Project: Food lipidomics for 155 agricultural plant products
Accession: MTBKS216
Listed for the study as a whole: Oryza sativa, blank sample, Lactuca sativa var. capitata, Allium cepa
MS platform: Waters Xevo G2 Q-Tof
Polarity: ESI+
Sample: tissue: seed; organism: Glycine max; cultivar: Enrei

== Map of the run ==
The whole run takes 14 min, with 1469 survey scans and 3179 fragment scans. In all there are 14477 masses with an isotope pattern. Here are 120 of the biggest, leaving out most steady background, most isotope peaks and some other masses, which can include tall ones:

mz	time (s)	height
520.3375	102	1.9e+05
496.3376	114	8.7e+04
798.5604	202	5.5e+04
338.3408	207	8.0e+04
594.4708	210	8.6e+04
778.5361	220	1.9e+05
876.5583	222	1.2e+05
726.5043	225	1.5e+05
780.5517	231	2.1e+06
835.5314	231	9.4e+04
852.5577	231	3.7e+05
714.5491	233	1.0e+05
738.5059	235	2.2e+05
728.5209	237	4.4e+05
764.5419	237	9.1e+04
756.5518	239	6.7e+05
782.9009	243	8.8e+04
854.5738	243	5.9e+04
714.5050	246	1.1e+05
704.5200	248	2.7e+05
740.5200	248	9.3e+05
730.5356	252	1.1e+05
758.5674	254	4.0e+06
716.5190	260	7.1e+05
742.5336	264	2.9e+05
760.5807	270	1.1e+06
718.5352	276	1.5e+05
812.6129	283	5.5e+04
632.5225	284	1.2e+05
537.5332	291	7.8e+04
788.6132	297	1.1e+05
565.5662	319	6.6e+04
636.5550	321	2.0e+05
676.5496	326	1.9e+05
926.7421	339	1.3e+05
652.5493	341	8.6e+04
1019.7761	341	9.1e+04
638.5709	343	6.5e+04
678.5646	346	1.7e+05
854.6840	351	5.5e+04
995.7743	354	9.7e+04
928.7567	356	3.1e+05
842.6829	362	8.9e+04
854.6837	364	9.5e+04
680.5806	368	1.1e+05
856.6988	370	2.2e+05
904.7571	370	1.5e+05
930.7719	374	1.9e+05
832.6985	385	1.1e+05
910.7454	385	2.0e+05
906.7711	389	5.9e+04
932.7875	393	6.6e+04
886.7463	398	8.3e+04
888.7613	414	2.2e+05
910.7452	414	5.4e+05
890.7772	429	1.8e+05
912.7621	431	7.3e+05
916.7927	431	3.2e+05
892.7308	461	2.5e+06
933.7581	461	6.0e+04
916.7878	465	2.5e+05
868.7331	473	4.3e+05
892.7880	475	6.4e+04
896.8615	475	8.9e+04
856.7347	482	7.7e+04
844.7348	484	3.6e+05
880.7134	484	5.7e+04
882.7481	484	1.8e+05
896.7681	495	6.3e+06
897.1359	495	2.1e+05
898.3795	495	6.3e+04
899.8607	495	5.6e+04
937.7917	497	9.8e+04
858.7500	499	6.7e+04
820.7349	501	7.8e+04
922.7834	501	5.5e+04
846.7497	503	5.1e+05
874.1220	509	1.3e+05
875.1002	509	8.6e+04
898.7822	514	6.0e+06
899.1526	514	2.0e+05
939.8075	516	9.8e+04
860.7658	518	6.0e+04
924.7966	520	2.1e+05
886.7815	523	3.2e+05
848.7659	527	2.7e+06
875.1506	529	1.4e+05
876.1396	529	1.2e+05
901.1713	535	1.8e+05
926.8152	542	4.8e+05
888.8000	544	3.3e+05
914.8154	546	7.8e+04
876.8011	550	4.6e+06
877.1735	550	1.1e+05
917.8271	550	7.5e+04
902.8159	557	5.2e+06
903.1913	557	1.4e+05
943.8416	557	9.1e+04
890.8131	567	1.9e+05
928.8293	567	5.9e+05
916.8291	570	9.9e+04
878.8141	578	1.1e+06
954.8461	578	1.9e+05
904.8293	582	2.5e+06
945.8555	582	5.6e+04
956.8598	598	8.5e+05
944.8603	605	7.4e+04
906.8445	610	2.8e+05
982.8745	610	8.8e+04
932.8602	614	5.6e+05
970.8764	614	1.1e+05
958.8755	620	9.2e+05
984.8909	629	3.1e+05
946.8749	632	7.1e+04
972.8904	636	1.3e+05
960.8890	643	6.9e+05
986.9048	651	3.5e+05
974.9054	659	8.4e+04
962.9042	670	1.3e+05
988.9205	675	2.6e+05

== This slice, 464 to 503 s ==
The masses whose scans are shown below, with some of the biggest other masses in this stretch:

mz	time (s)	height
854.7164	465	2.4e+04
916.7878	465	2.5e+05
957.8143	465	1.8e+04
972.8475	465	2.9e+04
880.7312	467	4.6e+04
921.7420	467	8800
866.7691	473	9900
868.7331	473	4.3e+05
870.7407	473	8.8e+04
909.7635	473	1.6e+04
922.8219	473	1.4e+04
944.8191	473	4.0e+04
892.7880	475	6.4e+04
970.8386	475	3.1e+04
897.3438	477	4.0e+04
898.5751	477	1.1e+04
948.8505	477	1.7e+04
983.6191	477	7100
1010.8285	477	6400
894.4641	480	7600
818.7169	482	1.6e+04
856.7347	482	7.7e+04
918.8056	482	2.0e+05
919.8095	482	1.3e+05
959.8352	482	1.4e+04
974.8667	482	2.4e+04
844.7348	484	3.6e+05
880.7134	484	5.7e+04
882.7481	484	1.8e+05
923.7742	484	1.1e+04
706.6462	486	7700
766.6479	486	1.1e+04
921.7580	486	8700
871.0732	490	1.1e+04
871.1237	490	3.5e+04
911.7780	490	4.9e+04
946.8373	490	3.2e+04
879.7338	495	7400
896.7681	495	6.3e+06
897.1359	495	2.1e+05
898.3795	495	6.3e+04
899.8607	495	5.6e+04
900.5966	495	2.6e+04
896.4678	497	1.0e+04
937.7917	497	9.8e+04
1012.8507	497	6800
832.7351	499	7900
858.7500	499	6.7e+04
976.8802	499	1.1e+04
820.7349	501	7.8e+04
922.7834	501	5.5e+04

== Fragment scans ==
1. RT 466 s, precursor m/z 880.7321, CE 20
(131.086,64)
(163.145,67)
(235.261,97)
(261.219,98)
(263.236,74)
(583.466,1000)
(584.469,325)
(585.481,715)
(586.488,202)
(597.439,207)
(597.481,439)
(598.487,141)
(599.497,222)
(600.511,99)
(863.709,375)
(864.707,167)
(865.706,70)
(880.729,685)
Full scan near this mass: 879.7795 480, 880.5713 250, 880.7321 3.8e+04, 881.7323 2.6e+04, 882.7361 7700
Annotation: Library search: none. Formula: undetermined. Precursor loses NH3 to 863.709. By mass alone: 131.086 C10H11+.

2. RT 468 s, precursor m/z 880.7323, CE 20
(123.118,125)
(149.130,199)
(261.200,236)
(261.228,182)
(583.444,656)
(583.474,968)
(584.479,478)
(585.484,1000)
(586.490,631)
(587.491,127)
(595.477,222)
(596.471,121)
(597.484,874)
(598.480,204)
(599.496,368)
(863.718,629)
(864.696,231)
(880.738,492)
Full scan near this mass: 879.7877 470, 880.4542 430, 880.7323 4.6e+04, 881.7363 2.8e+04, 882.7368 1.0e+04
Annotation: Composition C56H98NO6+; not identified further. A better scan would help confirm this.

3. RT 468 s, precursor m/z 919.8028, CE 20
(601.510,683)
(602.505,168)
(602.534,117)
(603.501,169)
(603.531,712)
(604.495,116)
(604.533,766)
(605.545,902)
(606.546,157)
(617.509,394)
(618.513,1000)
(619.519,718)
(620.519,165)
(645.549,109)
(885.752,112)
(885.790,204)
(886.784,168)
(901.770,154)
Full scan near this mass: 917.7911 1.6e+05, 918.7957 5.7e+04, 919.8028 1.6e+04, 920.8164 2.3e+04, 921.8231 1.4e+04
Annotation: Tentative composition C61H107O5+. A better scan would help confirm this. Some main peaks are unassigned, so the spectrum may be mixed.

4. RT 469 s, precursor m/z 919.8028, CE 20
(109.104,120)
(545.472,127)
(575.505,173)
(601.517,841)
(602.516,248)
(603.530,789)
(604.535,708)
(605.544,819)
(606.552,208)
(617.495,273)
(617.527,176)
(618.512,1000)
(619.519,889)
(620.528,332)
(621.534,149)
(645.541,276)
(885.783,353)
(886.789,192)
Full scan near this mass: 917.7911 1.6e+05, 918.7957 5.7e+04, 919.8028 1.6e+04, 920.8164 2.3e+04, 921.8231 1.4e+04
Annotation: Tentative composition C61H107O5+. A better scan would help confirm this. Some main peaks are unassigned, so the spectrum may be mixed.

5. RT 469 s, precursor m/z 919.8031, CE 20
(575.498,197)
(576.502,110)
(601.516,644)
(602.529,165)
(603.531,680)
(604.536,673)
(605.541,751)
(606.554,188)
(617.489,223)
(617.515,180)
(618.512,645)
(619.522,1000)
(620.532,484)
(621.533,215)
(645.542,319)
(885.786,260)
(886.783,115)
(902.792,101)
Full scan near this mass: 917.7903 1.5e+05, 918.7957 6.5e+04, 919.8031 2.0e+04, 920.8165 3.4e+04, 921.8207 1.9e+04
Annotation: Tentative composition C61H107O5+. A better scan would help confirm this. Some main peaks are unassigned, so the spectrum may be mixed.

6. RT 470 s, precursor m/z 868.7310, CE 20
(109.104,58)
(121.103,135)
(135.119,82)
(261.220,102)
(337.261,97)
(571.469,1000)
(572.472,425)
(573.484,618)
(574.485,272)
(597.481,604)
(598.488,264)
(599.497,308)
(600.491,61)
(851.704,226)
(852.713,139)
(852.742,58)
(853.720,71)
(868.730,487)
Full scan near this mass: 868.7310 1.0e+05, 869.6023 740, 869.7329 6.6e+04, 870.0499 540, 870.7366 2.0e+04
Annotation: Composition C55H98NO6+; not identified further. A better scan would help confirm this.

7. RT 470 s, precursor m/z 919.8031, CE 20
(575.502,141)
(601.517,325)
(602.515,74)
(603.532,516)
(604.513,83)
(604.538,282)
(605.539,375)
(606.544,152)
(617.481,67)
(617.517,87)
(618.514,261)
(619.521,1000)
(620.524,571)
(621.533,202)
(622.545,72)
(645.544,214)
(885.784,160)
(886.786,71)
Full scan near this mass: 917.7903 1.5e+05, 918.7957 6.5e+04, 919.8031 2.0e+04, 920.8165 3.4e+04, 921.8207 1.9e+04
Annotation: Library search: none. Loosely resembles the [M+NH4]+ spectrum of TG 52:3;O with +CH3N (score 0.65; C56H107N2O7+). Formula: undetermined.

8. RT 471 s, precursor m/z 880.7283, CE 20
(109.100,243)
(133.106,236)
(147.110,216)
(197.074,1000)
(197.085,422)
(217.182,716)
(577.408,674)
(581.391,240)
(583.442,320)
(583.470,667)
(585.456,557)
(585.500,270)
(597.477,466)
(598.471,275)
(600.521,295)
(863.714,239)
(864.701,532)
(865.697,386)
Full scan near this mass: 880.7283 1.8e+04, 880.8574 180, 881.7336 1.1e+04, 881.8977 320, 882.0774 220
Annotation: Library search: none. Formula: undetermined.

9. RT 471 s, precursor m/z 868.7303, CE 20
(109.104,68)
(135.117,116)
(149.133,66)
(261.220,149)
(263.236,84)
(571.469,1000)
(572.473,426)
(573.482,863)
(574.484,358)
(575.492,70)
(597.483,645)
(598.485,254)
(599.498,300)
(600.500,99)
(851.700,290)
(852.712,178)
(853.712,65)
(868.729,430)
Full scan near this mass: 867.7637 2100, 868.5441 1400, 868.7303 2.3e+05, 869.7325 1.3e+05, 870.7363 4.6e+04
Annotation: Composition C55H98NO6+; not identified further.

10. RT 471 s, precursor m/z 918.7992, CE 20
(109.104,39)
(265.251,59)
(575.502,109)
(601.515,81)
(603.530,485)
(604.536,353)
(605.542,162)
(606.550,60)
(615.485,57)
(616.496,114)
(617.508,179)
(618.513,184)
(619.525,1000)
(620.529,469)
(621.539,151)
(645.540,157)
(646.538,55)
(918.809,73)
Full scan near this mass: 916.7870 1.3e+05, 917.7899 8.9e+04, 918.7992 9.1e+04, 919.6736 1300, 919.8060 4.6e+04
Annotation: Composition C57H106NO7+; not identified further. The selected precursor is its M+2 isotope peak.

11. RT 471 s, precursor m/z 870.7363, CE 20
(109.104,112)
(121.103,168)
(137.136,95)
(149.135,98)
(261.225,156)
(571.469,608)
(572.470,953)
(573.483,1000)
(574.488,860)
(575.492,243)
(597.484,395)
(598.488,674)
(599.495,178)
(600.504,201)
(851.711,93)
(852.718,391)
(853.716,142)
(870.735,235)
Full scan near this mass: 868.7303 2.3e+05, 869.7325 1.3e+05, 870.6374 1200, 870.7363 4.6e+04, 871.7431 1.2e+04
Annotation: Tentative composition C55H98NO6+. The selected precursor is its M+2 isotope peak.

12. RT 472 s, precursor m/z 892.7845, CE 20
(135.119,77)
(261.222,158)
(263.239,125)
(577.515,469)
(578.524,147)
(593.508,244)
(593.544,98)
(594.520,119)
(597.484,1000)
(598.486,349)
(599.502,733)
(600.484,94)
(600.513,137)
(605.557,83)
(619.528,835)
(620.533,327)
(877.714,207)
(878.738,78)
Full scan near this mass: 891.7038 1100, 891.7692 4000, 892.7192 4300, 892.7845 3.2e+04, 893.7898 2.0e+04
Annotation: Tentative composition C55H104NO7+. The selected precursor is its M+2 isotope peak.

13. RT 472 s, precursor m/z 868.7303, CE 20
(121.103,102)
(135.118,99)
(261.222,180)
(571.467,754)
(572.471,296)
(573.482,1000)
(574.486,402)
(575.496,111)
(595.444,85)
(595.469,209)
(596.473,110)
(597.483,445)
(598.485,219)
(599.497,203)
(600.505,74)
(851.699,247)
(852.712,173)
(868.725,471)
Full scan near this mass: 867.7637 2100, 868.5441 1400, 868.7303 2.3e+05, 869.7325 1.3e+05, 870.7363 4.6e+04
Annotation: Composition C55H98NO6+; not identified further. A better scan would help confirm this.

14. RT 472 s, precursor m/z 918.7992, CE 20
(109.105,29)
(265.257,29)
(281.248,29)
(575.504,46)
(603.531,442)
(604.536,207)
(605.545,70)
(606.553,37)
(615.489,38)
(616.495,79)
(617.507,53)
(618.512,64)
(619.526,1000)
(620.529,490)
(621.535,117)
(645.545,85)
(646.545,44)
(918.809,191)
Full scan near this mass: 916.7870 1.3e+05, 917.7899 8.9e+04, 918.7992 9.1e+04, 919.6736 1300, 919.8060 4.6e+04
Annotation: Composition C57H106NO7+; not identified further. The selected precursor is its M+2 isotope peak. Confidence 0.97.

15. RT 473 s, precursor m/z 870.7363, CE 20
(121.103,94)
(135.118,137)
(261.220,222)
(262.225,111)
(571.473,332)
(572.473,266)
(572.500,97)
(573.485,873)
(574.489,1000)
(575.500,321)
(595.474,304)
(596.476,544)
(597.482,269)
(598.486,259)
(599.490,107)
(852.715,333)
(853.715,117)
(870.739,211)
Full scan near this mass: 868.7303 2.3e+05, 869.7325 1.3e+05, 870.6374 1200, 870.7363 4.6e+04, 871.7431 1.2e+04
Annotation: Tentative composition C55H98NO6+. The selected precursor is its M+2 isotope peak. Confidence 0.84.

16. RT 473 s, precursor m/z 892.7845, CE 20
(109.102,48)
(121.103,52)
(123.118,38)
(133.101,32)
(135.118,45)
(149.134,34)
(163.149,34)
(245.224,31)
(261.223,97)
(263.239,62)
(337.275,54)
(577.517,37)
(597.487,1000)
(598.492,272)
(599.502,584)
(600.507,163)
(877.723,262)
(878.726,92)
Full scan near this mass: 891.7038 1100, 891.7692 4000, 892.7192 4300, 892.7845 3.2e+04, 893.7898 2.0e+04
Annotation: Tentative composition C55H104NO7+. The selected precursor is its M+2 isotope peak.

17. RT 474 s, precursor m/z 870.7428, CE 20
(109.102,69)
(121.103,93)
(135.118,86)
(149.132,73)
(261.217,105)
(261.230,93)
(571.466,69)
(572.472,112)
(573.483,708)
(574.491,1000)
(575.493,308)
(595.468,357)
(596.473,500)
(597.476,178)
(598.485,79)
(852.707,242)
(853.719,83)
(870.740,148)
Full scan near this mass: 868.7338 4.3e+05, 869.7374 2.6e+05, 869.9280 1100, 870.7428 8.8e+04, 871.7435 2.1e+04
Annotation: Composition C55H98NO6+; not identified further. The selected precursor is its M+2 isotope peak.

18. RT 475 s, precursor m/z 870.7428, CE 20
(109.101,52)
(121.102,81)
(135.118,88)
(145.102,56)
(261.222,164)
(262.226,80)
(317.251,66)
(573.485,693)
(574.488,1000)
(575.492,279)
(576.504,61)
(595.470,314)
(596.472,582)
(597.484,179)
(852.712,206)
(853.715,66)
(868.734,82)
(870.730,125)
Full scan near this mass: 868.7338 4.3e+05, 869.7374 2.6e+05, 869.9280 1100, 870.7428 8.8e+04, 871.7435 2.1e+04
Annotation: Composition C55H98NO6+; not identified further. The selected precursor is its M+2 isotope peak.

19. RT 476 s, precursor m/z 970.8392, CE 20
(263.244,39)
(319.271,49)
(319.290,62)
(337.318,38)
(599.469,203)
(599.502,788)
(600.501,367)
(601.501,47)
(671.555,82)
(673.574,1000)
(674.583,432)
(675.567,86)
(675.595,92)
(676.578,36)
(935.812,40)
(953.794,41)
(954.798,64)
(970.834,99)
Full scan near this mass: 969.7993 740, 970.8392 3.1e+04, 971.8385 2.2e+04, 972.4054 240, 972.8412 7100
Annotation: Composition C61H112NO7+; not identified further. Confidence 0.99.
Peak assignments: 599.469 C38H63O5+; 599.502 C39H67O4+; 600.501 C38H66NO4+; 601.501 C35H69O7+; 673.574 C43H77O5+; 674.583 C43H78O5+•; 675.595 C43H79O5+; 935.812 C61H107O6+ loss of H2O + NH3; 970.834 C61H112NO7+ precursor

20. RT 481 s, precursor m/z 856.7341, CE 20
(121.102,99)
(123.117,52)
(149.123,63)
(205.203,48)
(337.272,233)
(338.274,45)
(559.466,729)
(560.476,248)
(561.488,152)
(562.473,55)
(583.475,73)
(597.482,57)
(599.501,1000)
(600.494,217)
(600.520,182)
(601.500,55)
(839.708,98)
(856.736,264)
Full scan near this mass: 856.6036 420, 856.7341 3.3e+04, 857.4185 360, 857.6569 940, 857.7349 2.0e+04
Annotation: Lipid: TG 51:5 (C54H94O6, [M+NH4]+).
Peak assignments: 121.102 C9H13+; 123.117 C9H15+; 337.272 C21H37O3+; 561.488 C36H65O4+; 583.475 C38H63O4+; 599.501 C39H67O4+; 600.520 C35H70NO6+; 839.708 C54H95O6+ loss of NH3; 856.736 C54H98NO6+ precursor

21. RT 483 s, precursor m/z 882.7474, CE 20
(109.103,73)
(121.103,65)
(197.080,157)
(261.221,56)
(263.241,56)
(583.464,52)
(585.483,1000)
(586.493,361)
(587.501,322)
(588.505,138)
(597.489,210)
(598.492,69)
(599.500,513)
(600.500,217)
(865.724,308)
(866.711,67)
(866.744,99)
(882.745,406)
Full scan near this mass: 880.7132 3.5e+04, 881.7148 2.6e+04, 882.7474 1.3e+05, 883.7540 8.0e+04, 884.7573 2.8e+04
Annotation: Composition C56H100NO6+; not identified further. Confidence 0.99.
Peak assignments: 197.080 C10H13O4+; 261.221 C18H29O+; 586.493 C38H66O4+•; 587.501 C38H67O4+; 597.489 C39H65O4+; 599.500 C39H67O4+; 600.500 C38H66NO4+; 865.724 C56H97O6+ loss of NH3; 882.745 C56H100NO6+ precursor

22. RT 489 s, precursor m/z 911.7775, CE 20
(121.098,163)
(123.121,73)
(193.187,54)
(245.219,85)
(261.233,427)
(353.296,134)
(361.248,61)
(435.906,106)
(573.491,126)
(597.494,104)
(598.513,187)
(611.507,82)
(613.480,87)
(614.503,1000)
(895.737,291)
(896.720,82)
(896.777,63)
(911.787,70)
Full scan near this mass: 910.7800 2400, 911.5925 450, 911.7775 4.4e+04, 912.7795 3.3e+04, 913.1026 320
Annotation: Composition C57H103N2O6+; not identified further. This ion alone may not settle the call. Confidence 0.94.
Peak assignments: 121.098 C4H13N2O2+; 261.233 C17H29N2+; 353.296 C24H37N2+; 361.248 C21H33N2O3+; 573.491 C37H65O4+; 611.507 C40H67O4+; 613.480 C39H65O5+; 614.503 C38H66N2O4+•; 911.787 C57H103N2O6+ precursor

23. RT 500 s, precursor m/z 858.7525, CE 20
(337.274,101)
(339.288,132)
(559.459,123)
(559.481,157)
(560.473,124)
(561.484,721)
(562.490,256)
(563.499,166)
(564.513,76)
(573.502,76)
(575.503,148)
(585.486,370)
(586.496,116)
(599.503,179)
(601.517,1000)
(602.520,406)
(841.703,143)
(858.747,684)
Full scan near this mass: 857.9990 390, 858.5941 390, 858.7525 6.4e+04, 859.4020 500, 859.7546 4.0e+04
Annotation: triacylglycerol; TG 51:4; C54H96O6; [M+NH4]+.
Peak assignments: 337.274 C21H37O3+; 339.288 C21H39O3+; 559.459 C35H61NO4+•; 575.503 C37H67O4+; 585.486 C38H65O4+; 586.496 C38H66O4+•; 599.503 C39H67O4+; 601.517 C39H69O4+; 858.747 C54H100NO6+ precursor

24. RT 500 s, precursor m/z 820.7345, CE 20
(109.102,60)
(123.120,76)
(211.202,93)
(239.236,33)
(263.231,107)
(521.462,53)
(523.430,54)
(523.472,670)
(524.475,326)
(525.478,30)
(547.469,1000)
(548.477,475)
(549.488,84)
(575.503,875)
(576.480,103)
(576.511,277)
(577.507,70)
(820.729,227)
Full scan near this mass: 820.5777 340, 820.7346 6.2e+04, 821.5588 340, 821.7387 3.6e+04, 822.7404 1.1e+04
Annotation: Level 3: TG 48:2 | C51H94O6 | [M+NH4]+.
Peak assignments: 109.102 C8H13+; 523.472 C33H63O4+; 547.469 C35H63O4+; 548.477 C35H64O4+•; 549.488 C35H65O4+; 575.503 C37H67O4+; 576.511 C37H68O4+•

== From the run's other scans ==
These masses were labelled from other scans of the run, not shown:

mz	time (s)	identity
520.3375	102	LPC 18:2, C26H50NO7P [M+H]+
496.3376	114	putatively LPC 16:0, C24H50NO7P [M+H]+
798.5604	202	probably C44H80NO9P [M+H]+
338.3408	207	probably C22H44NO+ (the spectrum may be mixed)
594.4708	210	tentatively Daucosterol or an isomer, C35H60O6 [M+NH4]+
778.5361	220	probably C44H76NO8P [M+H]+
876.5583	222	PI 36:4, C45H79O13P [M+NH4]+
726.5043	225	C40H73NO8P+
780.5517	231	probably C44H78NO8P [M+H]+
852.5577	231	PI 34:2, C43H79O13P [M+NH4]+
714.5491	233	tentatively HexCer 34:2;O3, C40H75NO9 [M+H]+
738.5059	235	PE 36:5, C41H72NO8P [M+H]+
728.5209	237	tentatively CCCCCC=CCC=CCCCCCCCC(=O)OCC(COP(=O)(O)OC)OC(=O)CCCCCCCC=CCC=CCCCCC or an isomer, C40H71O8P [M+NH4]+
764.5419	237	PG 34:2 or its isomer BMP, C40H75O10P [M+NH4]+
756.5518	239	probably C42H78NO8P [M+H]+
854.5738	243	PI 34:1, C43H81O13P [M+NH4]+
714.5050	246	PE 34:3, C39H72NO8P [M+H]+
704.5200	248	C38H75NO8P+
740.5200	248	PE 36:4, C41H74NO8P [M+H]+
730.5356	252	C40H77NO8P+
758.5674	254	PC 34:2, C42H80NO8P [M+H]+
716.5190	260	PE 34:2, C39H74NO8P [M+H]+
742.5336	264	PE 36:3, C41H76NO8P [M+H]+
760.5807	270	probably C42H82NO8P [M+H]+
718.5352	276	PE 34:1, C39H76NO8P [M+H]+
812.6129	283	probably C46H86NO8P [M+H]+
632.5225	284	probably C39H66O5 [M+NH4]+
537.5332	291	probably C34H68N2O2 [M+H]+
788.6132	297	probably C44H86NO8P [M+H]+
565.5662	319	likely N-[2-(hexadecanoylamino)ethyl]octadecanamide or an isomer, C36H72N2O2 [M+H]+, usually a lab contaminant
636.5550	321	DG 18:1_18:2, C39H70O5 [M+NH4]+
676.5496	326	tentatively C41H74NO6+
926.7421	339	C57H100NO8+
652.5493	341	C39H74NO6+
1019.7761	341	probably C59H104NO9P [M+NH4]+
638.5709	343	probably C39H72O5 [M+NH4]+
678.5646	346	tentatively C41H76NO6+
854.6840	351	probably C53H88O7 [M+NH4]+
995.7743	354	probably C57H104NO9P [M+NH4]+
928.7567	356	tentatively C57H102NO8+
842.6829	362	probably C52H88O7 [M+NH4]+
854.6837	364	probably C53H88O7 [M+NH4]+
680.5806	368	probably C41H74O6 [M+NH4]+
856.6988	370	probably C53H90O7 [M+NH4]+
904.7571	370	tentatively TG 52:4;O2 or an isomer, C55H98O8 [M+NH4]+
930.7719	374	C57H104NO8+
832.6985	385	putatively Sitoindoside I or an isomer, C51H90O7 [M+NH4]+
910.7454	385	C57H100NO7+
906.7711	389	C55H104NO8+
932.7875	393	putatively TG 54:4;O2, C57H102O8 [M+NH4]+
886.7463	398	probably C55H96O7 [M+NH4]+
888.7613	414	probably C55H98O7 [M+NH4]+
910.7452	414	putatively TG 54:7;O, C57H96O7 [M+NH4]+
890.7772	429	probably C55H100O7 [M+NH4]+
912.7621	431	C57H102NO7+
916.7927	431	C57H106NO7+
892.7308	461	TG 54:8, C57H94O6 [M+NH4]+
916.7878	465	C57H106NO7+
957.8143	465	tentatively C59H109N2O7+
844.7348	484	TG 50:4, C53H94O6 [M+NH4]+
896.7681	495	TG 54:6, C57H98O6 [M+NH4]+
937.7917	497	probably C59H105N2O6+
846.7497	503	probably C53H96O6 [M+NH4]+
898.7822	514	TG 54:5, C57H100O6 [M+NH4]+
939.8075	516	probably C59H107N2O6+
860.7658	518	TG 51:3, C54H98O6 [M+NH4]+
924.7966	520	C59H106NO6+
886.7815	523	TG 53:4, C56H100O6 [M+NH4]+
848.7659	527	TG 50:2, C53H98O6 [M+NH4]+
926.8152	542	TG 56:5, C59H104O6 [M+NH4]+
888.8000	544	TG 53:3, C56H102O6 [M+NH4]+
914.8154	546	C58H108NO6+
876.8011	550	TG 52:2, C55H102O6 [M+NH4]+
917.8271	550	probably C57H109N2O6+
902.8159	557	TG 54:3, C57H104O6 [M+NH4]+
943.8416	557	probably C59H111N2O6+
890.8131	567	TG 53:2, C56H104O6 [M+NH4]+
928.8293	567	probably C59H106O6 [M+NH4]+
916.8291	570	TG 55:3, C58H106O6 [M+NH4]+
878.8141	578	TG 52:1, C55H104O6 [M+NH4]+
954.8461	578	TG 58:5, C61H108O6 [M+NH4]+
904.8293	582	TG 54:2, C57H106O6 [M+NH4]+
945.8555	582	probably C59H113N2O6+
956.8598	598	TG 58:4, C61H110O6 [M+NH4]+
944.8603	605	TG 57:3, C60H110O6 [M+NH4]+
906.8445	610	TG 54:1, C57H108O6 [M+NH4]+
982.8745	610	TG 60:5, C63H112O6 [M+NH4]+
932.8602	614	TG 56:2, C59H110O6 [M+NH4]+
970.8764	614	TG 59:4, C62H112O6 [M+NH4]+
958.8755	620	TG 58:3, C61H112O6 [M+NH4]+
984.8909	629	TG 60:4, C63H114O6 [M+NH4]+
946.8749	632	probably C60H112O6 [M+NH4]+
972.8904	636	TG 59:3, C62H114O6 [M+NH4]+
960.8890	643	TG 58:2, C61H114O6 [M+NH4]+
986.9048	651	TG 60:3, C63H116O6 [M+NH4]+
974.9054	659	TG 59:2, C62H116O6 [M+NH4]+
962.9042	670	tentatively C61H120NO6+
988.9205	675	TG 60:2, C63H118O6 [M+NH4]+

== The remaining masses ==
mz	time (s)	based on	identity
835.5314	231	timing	probably [M+H]+ of the molecule that gives 852.5577 (PI 34:2)
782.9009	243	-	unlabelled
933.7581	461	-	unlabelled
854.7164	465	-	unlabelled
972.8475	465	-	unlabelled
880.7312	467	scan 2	probably C56H98NO6+
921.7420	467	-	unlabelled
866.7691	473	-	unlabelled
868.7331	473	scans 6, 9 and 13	probably C55H98NO6+
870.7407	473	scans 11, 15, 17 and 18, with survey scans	probably an isotope peak of 868.7331
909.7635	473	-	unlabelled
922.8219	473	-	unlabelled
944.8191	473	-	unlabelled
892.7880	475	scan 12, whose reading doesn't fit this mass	unlabelled
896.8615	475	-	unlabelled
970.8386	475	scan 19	C61H112NO7+
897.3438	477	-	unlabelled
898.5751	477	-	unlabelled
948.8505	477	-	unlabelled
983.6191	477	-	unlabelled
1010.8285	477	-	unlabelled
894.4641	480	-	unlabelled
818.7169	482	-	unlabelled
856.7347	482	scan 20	TG 51:5, C54H94O6 [M+NH4]+
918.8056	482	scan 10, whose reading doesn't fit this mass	unlabelled
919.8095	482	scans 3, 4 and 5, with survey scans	probably an isotope peak of 918.8056, and not the ion that its scan alone suggests
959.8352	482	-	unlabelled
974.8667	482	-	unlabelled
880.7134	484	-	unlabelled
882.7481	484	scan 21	C56H100NO6+
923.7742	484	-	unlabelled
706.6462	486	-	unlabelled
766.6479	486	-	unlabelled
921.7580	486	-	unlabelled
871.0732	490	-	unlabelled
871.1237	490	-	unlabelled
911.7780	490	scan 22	probably C57H103N2O6+
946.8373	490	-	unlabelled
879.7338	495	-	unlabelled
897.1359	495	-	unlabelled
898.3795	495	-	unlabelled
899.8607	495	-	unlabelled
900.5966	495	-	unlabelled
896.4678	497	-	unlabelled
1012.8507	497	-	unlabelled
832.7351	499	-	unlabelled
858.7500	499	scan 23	TG 51:4, C54H96O6 [M+NH4]+
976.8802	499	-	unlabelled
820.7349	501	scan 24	TG 48:2, C51H94O6 [M+NH4]+
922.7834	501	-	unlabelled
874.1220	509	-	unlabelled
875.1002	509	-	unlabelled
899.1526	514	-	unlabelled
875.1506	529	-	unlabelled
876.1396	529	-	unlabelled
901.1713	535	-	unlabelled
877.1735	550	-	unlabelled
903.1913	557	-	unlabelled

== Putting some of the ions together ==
- At 231 s, 2 masses probably come from one molecule, PI 34:2 (C43H79O13P): 852.5577 [M+NH4]+ and 835.5314 [M+H]+.